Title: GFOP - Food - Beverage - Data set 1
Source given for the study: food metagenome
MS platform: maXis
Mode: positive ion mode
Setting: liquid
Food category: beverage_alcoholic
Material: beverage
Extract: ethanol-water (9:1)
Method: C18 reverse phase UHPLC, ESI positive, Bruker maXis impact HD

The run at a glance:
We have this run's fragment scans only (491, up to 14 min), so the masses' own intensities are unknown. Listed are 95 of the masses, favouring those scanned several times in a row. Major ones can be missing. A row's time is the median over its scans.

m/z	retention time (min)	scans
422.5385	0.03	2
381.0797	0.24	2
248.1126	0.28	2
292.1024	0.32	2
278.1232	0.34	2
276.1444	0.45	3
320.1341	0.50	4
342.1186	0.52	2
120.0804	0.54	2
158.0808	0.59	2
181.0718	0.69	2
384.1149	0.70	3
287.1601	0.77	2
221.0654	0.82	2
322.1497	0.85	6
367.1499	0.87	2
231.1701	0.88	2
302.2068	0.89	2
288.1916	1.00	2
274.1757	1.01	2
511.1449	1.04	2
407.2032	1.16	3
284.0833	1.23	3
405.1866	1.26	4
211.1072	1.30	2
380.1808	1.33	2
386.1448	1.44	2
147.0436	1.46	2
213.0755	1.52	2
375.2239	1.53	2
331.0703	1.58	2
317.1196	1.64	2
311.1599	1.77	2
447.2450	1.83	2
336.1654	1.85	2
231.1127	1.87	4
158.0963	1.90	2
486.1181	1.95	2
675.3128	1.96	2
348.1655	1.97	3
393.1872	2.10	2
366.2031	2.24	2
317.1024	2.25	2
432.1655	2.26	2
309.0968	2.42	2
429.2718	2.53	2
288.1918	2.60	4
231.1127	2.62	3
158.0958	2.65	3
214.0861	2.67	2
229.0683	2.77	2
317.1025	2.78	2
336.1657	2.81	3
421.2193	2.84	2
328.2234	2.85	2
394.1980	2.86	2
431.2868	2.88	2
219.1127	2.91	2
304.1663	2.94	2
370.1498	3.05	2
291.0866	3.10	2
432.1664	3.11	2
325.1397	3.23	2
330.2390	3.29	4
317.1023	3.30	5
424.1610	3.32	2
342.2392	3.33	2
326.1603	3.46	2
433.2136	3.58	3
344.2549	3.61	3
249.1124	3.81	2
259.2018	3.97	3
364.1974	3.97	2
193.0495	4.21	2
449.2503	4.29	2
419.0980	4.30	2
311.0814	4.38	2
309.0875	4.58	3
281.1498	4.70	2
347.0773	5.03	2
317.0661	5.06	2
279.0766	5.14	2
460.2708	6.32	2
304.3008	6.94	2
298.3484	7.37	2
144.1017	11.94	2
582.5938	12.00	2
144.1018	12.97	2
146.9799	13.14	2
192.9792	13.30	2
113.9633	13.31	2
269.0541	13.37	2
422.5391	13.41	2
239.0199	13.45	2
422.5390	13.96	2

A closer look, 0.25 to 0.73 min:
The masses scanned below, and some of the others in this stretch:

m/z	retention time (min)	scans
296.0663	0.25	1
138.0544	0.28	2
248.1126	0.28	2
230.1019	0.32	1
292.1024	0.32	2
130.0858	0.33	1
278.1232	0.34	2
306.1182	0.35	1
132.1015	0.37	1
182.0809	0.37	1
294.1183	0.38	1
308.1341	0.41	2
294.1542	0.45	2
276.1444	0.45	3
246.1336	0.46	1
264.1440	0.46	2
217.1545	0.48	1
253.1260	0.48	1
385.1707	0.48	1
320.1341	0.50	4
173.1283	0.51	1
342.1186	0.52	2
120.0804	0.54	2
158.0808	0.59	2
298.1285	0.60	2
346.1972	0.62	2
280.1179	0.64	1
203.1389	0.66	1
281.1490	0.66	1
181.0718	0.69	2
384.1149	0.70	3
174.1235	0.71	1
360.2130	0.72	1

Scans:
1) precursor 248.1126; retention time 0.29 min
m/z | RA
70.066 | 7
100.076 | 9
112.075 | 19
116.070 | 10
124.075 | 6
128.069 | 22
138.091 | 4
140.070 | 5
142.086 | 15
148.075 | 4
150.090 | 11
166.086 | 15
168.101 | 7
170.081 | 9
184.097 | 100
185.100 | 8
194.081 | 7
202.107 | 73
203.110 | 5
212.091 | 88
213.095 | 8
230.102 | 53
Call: Composition C10H18NO6+; not identified further.
Peaks:
  70.066 = C4H8N+
  100.076 = C5H10NO+
  112.075 = C6H10NO+
  116.070 = C5H10NO2+
  124.075 = C7H10NO+
  128.069 = C6H10NO2+
  138.091 = C8H12NO+
  140.070 = C7H10NO2+
  142.086 = C7H12NO2+
  148.075 = C9H10NO+
  150.090 = C9H12NO+
  166.086 = C9H12NO2+
  168.101 = C9H14NO2+
  170.081 = C8H12NO3+
  184.097 = C9H14NO3+
  194.081 = C10H12NO3+
  202.107 = C9H16NO4+
  212.091 = C10H14NO4+
  230.102 = C10H16NO5+

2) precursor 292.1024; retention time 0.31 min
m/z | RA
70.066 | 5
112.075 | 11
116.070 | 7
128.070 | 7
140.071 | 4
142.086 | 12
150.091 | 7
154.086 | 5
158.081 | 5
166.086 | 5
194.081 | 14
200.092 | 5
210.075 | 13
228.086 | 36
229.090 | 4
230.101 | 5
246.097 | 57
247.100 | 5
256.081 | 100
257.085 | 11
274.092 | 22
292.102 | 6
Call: Composition C11H18NO8+; not identified further.
Peaks:
  70.066 = C4H8N+
  112.075 = C6H10NO+
  116.070 = C5H10NO2+
  128.070 = C6H10NO2+
  140.071 = C7H10NO2+
  142.086 = C7H12NO2+
  150.091 = C9H12NO+
  154.086 = C8H12NO2+
  158.081 = C7H12NO3+
  166.086 = C9H12NO2+
  194.081 = C10H12NO3+
  200.092 = C9H14NO4+
  210.075 = C10H12NO4+
  228.086 = C10H14NO5+
  230.101 = C10H16NO5+
  246.097 = C10H16NO6+
  256.081 = C11H14NO6+
  274.092 = C11H16NO7+
  292.102 = C11H18NO8+ precursor

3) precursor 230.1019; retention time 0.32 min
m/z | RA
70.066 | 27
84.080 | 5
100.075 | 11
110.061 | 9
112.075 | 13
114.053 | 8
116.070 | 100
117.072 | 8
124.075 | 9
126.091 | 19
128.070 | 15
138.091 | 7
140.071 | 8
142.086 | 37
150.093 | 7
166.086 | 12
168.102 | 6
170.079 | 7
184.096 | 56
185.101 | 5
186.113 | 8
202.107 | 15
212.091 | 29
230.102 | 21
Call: Composition C10H16NO5+; not identified further. Likely class: Carboxylic acids and derivatives.
Peaks:
  70.066 = C4H8N+
  84.080 = C5H10N+
  100.075 = C5H10NO+
  110.061 = C6H8NO+
  112.075 = C6H10NO+
  116.070 = C5H10NO2+
  124.075 = C7H10NO+
  126.091 = C7H12NO+
  128.070 = C6H10NO2+
  138.091 = C8H12NO+
  140.071 = C7H10NO2+
  142.086 = C7H12NO2+
  166.086 = C9H12NO2+
  168.102 = C9H14NO2+
  184.096 = C9H14NO3+
  186.113 = C9H16NO3+
  202.107 = C9H16NO4+
  212.091 = C10H14NO4+
  230.102 = C10H16NO5+ precursor

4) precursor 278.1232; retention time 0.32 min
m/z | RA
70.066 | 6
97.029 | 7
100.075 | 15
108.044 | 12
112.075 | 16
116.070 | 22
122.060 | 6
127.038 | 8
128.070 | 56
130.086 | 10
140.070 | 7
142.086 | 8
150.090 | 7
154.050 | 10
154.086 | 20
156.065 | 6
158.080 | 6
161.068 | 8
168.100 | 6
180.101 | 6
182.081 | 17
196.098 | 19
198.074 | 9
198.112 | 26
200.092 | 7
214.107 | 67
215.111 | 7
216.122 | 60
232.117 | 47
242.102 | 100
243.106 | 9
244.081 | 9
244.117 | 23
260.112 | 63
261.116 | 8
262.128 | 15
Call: C11H20NO7+; most likely C11H19NO7 as [M+H]+. No structure assigned. Likely class: Carboxylic acids and derivatives.
Candidates for C11H19NO7 [M+H]+, with the chance of each:
  O=C(CN1CCCC1C(=O)O)C(O)C(O)C(O)CO (0.25)
  O=C(O)C1CCCN1CC1(O)OCC(O)C(O)C1O (0.12)
  N-(1-Deoxy-1-fructosyl)proline, O=C(O)C1CCCN1CC1(O)OC(CO)C(O)C1O (0.07)
  O=C(O)C1CCCN1C1C(O)OC(CO)C(O)C1O (0.05)
  other (0.51)
Peaks:
  70.066 = C4H8N+
  97.029 = C5H5O2+
  100.075 = C5H10NO+
  108.044 = C6H6NO+
  112.075 = C6H10NO+
  116.070 = C5H10NO2+
  122.060 = C7H8NO+
  127.038 = C6H7O3+
  128.070 = C6H10NO2+
  130.086 = C6H12NO2+
  140.070 = C7H10NO2+
  142.086 = C7H12NO2+
  150.090 = C9H12NO+
  154.086 = C8H12NO2+
  156.065 = C7H10NO3+
  158.080 = C7H12NO3+
  180.101 = C10H14NO2+
  182.081 = C9H12NO3+
  196.098 = C10H14NO3+
  198.112 = C10H16NO3+
  200.092 = C9H14NO4+
  214.107 = C10H16NO4+
  216.122 = C10H18NO4+
  232.117 = C10H18NO5+
  242.102 = C11H16NO5+
  244.081 = C10H14NO6+
  260.112 = C11H18NO6+

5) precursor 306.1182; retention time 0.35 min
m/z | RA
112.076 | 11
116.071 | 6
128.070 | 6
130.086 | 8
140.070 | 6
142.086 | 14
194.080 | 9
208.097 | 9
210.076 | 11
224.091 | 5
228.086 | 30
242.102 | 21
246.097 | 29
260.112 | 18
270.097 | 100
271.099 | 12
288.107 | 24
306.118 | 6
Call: Composition C12H20NO8+; not identified further.
Peaks:
  112.076 = C6H10NO+
  116.071 = C5H10NO2+
  128.070 = C6H10NO2+
  130.086 = C6H12NO2+
  140.070 = C7H10NO2+
  142.086 = C7H12NO2+
  194.080 = C10H12NO3+
  208.097 = C11H14NO3+
  210.076 = C10H12NO4+
  224.091 = C11H14NO4+
  228.086 = C10H14NO5+
  242.102 = C11H16NO5+
  246.097 = C10H16NO6+
  260.112 = C11H18NO6+
  270.097 = C12H16NO6+
  288.107 = C12H18NO7+
  306.118 = C12H20NO8+ precursor

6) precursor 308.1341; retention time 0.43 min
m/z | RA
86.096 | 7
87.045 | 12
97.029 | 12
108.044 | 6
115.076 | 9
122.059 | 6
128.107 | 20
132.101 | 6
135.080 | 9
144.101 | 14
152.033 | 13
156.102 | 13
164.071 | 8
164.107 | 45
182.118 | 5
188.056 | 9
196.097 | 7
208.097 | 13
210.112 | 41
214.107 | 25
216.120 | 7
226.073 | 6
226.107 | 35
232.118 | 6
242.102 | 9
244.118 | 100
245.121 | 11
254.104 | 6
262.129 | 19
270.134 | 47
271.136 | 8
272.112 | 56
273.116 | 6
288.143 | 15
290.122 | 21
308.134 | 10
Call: C12H22NO8+; most likely C12H21NO8 as [M+H]+. No structure assigned. Likely class: Carboxylic acids and derivatives.
Candidates for C12H21NO8 [M+H]+, with the chance of each:
  CC(C)CC(NC(=O)C1OC(O)C(O)C(O)C1O)C(=O)O (in silico) (0.17)
  CC(C)CC(NC(=O)C(O)C(O)C(O)C(O)C=O)C(=O)O (in silico) (0.04)
  other (0.79)
Peaks:
  86.096 = C5H12N+
  97.029 = C5H5O2+
  108.044 = C6H6NO+
  115.076 = C6H11O2+
  122.059 = C7H8NO+
  128.107 = C7H14NO+
  132.101 = C6H14NO2+
  135.080 = C9H11O+
  144.101 = C7H14NO2+
  152.033 = C7H6NO3+
  156.102 = C8H14NO2+
  164.071 = C9H10NO2+
  164.107 = C10H14NO+
  182.118 = C10H16NO2+
  188.056 = C7H10NO5+
  196.097 = C10H14NO3+
  208.097 = C11H14NO3+
  210.112 = C11H16NO3+
  214.107 = C10H16NO4+
  226.107 = C11H16NO4+
  232.118 = C10H18NO5+
  242.102 = C11H16NO5+
  244.118 = C11H18NO5+
  254.104 = C12H16NO5+
  262.129 = C11H20NO6+
  272.112 = C12H18NO6+
  290.122 = C12H20NO7+
  308.134 = C12H22NO8+ precursor

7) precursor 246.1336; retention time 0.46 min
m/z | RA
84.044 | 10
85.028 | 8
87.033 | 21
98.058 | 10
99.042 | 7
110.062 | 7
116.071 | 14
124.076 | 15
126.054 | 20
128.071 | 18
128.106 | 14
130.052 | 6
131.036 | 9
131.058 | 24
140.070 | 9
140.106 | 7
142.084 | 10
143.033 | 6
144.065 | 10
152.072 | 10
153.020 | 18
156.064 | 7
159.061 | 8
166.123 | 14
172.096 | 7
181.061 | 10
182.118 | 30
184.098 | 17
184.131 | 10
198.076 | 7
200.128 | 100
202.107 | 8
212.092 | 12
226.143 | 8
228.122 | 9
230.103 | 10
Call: C11H20NO5+; most likely C11H19NO5 as [M+H]+. No structure assigned. Likely class: Carboxylic acids and derivatives.
Candidates for C11H19NO5 [M+H]+, with the chance of each:
  CC(C)CC(C(=O)O)N1CC(O)CC1C(=O)O (0.31)
  other (0.69)
Peaks:
  84.044 = C4H6NO+
  85.028 = C4H5O2+
  116.071 = C5H10NO2+
  124.076 = C7H10NO+
  126.054 = C6H8NO2+
  128.071 = C6H10NO2+
  128.106 = C7H14NO+
  140.070 = C7H10NO2+
  140.106 = C8H14NO+
  143.033 = C6H7O4+
  144.065 = C6H10NO3+
  166.123 = C10H16NO+
  172.096 = C8H14NO3+
  182.118 = C10H16NO2+
  198.076 = C9H12NO4+
  200.128 = C10H18NO3+
  202.107 = C9H16NO4+
  212.092 = C10H14NO4+
  228.122 = C11H18NO4+
  230.103 = C10H16NO5+

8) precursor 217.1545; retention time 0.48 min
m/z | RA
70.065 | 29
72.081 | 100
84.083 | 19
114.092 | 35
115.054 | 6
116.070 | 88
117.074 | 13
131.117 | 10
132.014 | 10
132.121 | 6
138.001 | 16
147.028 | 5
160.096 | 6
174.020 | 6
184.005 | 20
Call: C10H21N2O3+; most likely C10H20N2O3 as [M+H]+. No structure assigned.
Candidates for C10H20N2O3 [M+H]+, with the chance of each:
  Valylvaline, CC(C)C(N)C(=O)NC(C(=O)O)C(C)C (0.16)
  other (0.84)
Peaks:
  70.065 = C4H8N+
  72.081 = C4H10N+
  114.092 = C6H12NO+
  115.054 = C9H7+
  116.070 = C5H10NO2+
  131.117 = C6H15N2O+
  160.096 = C7H14NO3+

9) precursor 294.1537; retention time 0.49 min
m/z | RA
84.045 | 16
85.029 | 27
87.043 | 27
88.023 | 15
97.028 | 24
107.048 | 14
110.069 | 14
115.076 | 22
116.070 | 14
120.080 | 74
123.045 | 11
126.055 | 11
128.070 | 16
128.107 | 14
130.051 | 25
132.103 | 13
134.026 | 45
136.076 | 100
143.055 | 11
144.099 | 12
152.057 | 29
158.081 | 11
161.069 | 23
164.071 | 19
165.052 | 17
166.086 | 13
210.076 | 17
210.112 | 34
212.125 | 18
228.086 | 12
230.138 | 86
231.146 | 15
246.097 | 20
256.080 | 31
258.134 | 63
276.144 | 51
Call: C12H24NO7+; most likely C12H23NO7 as [M+H]+. No structure assigned.
Peaks:
  84.045 = C4H6NO+
  85.029 = C4H5O2+
  87.043 = C4H7O2+
  97.028 = C5H5O2+
  107.048 = C7H7O+
  115.076 = C6H11O2+
  116.070 = C5H10NO2+
  120.080 = C8H10N+
  126.055 = C6H8NO2+
  128.070 = C6H10NO2+
  128.107 = C7H14NO+
  136.076 = C8H10NO+
  158.081 = C7H12NO3+
  164.071 = C9H10NO2+
  166.086 = C9H12NO2+
  210.076 = C10H12NO4+
  210.112 = C11H16NO3+
  228.086 = C10H14NO5+
  230.138 = C11H20NO4+
  246.097 = C10H16NO6+
  258.134 = C12H20NO5+
  276.144 = C12H22NO6+

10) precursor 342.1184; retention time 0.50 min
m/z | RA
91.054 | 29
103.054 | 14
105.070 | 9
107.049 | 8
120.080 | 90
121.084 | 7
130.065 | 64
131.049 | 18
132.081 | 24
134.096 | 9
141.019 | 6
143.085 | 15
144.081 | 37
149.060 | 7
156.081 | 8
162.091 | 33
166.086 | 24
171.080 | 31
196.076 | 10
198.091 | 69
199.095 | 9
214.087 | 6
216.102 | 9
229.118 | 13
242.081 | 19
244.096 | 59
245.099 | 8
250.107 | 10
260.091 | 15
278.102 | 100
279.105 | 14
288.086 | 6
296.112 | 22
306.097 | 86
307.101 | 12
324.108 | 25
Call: C15H20NO8+; most likely C15H19NO8 as [M+H]+. No structure assigned. Likely class: Carboxylic acids and derivatives.
Candidates for C15H19NO8 [M+H]+, with the chance of each:
  O=C(O)C(Cc1ccccc1)NCC(=O)C(O)C(O)C(O)C(=O)O (0.13)
  O=C(O)C(Cc1ccccc1)NC(=O)C1OC(O)C(O)C(O)C1O (in silico) (0.11)
  other (0.76)
Peaks:
  91.054 = C7H7+
  103.054 = C8H7+
  105.070 = C8H9+
  107.049 = C7H7O+
  120.080 = C8H10N+
  130.065 = C9H8N+
  131.049 = C9H7O+
  132.081 = C9H10N+
  134.096 = C9H12N+
  141.019 = C6H5O4+
  143.085 = C11H11+
  144.081 = C10H10N+
  149.060 = C9H9O2+
  156.081 = C11H10N+
  162.091 = C10H12NO+
  166.086 = C9H12NO2+
  171.080 = C12H11O+
  196.076 = C13H10NO+
  198.091 = C13H12NO+
  216.102 = C13H14NO2+
  242.081 = C14H12NO3+
  244.096 = C14H14NO3+
  250.107 = C13H16NO4+
  260.091 = C14H14NO4+
  278.102 = C14H16NO5+
  288.086 = C15H14NO5+
  296.112 = C14H18NO6+
  306.097 = C15H16NO6+
  324.108 = C15H18NO7+

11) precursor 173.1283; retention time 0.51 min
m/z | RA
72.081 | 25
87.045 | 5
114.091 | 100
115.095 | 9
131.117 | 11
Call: Formula C8H16N2O2, ion [M+H]+. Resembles N-(4-acetamidobutyl)acetamide (CC(=O)NCCCCNC(C)=O) but not peak for peak; possibly an isomer.
Peaks:
  72.081 = C4H10N+
  114.091 = C6H12NO+

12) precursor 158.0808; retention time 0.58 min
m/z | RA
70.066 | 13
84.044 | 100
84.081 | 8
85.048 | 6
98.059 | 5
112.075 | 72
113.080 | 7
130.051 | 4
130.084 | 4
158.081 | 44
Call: Composition C7H12NO3+; not identified further.
Peaks:
  70.066 = C4H8N+
  84.044 = C4H6NO+
  84.081 = C5H10N+
  98.059 = C5H8NO+
  112.075 = C6H10NO+
  158.081 = C7H12NO3+ precursor

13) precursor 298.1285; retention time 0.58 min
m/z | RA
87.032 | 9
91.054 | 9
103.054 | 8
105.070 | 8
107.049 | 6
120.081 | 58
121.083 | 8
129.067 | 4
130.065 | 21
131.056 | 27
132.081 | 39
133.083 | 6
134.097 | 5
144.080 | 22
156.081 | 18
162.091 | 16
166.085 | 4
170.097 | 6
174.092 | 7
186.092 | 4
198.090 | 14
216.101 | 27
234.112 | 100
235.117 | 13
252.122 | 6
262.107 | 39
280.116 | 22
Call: C14H20NO6+; most likely C14H19NO6 as [M+H]+. No structure assigned.
Candidates for C14H19NO6 [M+H]+, with the chance of each:
  O=C(O)C(Cc1ccccc1)NCC1(O)OCC(O)C1O (0.28)
  O=CC(NC(Cc1ccccc1)C(=O)O)C(O)C(O)CO (in silico) (0.05)
  O=C(O)C(Cc1ccccc1)N=CC(O)C(O)C(O)CO (in silico) (0.03)
  other (0.64)
Peaks:
  91.054 = C7H7+
  103.054 = C8H7+
  105.070 = C8H9+
  107.049 = C7H7O+
  120.081 = C8H10N+
  130.065 = C9H8N+
  132.081 = C9H10N+
  134.097 = C9H12N+
  144.080 = C10H10N+
  156.081 = C11H10N+
  162.091 = C10H12NO+
  166.085 = C9H12NO2+
  170.097 = C12H12N+
  174.092 = C11H12NO+
  186.092 = C12H12NO+
  198.090 = C13H12NO+
  216.101 = C13H14NO2+
  234.112 = C13H16NO3+
  252.122 = C13H18NO4+
  262.107 = C14H16NO4+
  280.116 = C14H18NO5+

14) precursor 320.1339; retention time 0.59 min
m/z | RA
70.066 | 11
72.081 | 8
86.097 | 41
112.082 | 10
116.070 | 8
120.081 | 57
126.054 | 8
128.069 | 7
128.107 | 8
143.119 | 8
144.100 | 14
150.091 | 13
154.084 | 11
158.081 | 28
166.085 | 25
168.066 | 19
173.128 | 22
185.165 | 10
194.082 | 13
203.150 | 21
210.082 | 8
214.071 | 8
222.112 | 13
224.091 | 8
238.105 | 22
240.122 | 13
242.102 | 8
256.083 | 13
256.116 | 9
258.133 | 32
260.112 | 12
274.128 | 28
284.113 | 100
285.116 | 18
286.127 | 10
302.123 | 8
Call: Formula only (level 4): C13H21NO8, [M+H]+.
Peaks:
  70.066 = C4H8N+
  72.081 = C4H10N+
  86.097 = C5H12N+
  116.070 = C5H10NO2+
  120.081 = C8H10N+
  126.054 = C6H8NO2+
  128.107 = C7H14NO+
  150.091 = C9H12NO+
  158.081 = C7H12NO3+
  166.085 = C9H12NO2+
  168.066 = C8H10NO3+
  214.071 = C9H12NO5+
  222.112 = C12H16NO3+
  224.091 = C11H14NO4+
  240.122 = C12H18NO4+
  242.102 = C11H16NO5+
  258.133 = C12H20NO5+
  260.112 = C11H18NO6+
  274.128 = C12H20NO6+
  284.113 = C13H18NO6+
  302.123 = C13H20NO7+

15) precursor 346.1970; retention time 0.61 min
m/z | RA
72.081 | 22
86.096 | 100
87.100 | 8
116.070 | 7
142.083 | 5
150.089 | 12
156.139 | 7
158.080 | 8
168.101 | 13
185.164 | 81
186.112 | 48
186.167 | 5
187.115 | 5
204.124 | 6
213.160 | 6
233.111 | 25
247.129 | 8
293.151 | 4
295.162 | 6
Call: [M+H]+ of C15H27N3O6; a weak lead is Leu-Asp-Val, CC(C)CC(N)C(=O)NC(CC(=O)O)C(=O)NC(C(=O)O)C(C)C or something close to it.
Peaks:
  72.081 = C4H10N+
  86.096 = C5H12N+
  116.070 = C5H10NO2+
  156.139 = C9H18NO+
  168.101 = C9H14NO2+
  185.164 = C10H21N2O+
  186.112 = C9H16NO3+
  213.160 = C11H21N2O2+
  233.111 = C9H17N2O5+
  247.129 = C10H19N2O5+

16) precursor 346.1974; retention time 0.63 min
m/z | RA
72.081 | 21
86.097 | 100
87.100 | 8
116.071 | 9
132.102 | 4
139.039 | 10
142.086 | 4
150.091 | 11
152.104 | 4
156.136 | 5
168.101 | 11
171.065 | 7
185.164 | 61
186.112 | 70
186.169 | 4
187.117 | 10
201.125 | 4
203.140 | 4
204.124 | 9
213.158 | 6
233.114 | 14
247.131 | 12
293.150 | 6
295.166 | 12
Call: [M+H]+ of C15H27N3O6; a weak lead is Leu-Asp-Val, CC(C)CC(N)C(=O)NC(CC(=O)O)C(=O)NC(C(=O)O)C(C)C or something close to it.
Peaks:
  72.081 = C4H10N+
  86.097 = C5H12N+
  116.071 = C5H10NO2+
  132.102 = C6H14NO2+
  139.039 = C7H7O3+
  142.086 = C7H12NO2+
  150.091 = C9H12NO+
  168.101 = C9H14NO2+
  171.065 = C8H11O4+
  185.164 = C10H21N2O+
  186.112 = C9H16NO3+
  203.140 = C9H19N2O3+
  233.114 = C9H17N2O5+
  247.131 = C13H17N3O2+•
  293.150 = C15H21N2O4+

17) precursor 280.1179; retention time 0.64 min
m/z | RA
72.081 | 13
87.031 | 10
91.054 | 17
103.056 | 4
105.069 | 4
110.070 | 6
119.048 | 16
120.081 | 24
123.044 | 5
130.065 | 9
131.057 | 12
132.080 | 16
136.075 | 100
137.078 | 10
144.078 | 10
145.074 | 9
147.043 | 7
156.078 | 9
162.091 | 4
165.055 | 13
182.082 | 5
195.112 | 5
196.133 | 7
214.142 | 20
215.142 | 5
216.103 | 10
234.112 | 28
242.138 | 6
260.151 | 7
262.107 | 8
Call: Elutes with scan 13, and the two masses fit one molecule, C14H19NO6, as [M+H]+ there and [M+H-H2O]+ here. So this ion is probably C14H18NO5+.
Peaks:
  72.081 = C4H10N+
  91.054 = C7H7+
  105.069 = C8H9+
  119.048 = C8H7O+
  120.081 = C8H10N+
  123.044 = C7H7O2+
  130.065 = C9H8N+
  132.080 = C9H10N+
  136.075 = C8H10NO+
  162.091 = C10H12NO+
  165.055 = C9H9O3+
  196.133 = C11H18NO2+
  234.112 = C13H16NO3+
  262.107 = C14H16NO4+

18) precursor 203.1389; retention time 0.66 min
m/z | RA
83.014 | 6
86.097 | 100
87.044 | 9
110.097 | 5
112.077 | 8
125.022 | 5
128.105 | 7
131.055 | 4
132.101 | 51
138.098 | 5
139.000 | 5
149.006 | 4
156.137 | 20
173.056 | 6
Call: C9H19N2O3+; most likely C9H18N2O3 as [M+H]+. No structure assigned. Likely class: Carboxylic acids and derivatives.
Candidates for C9H18N2O3 [M+H]+, with the chance of each:
  Ala-Ile, CCC(C)C(NC(=O)C(C)N)C(=O)O (0.30)
  Ala-Leu, CC(C)CC(NC(=O)C(C)N)C(=O)O (0.07)
  H-Beta-Ala-Leu-OH, CC(C)CC(NC(=O)CCN)C(=O)O (0.05)
  other (0.58)
Peaks:
  86.097 = C5H12N+
  87.044 = C4H7O2+
  110.097 = C7H12N+
  132.101 = C6H14NO2+

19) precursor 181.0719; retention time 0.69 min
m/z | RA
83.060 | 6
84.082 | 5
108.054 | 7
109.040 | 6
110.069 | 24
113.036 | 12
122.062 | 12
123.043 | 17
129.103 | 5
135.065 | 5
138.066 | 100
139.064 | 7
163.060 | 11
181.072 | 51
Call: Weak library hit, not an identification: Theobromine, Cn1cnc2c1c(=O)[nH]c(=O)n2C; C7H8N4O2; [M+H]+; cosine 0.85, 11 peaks. Formula candidates: C7H9N4O2+ 0.69. The first would be C7H8N4O2 as [M+H]+. Assuming C7H9N4O2+: fragment formulas: 138.066 C6H8N3O+, 109.040 C5H5N2O+, 83.060 C4H7N2+. Mass differences fit HNCO to 138.066.

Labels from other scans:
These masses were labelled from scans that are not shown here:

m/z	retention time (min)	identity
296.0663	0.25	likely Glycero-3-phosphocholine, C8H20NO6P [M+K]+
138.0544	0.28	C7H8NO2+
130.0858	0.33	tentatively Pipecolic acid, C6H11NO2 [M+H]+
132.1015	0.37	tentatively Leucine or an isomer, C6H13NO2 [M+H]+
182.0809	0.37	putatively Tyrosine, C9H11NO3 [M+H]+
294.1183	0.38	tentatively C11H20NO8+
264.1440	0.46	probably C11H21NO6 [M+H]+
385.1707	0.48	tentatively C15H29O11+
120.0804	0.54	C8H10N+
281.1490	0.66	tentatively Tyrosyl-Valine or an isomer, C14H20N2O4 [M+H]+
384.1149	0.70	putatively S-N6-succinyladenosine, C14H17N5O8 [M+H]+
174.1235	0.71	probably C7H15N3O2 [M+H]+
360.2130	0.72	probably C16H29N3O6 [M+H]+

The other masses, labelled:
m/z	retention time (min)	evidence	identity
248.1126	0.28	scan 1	C10H18NO6+
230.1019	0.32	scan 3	C10H16NO5+
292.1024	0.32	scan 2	C11H18NO8+
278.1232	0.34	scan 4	probably C11H19NO7 [M+H]+
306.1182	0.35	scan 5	C12H20NO8+
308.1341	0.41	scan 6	probably C12H21NO8 [M+H]+
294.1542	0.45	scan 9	probably C12H23NO7 [M+H]+
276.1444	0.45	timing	probably [M+H-H2O]+ of the molecule that gives 294.1542 (C12H23NO7)
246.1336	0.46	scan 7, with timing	probably [M+H-H2O]+ of the molecule that gives 264.1440 (C11H21NO6)
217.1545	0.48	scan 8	probably C10H20N2O3 [M+H]+
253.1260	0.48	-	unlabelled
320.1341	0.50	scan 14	probably C13H21NO8 [M+H]+
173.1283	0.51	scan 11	tentatively N-(4-acetamidobutyl)acetamide or an isomer, C8H16N2O2 [M+H]+
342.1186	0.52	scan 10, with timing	probably C15H19NO8 [M+H]+, though it may just be [M+Na]+ of the molecule that gives 320.1341 (C13H21NO8)
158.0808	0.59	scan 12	C7H12NO3+
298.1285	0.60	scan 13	probably C14H19NO6 [M+H]+
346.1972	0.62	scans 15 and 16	tentatively Leu-Asp-Val or an isomer, C15H27N3O6 [M+H]+
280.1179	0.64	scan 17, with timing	probably [M+H-H2O]+ of the molecule that gives 298.1285 (C14H19NO6)
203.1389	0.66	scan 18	probably C9H18N2O3 [M+H]+
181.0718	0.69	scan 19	unlabelled

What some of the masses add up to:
- At 0.45 min, 2 masses probably come from one molecule, C12H23NO7: 294.1542 [M+H]+ and 276.1444 [M+H-H2O]+.
- At 0.46 min, 2 masses probably come from one molecule, C11H21NO6: 264.1440 [M+H]+ and 246.1336 [M+H-H2O]+.
- At 0.60 min, 2 masses probably come from one molecule, C14H19NO6: 298.1285 [M+H]+ and 280.1179 [M+H-H2O]+.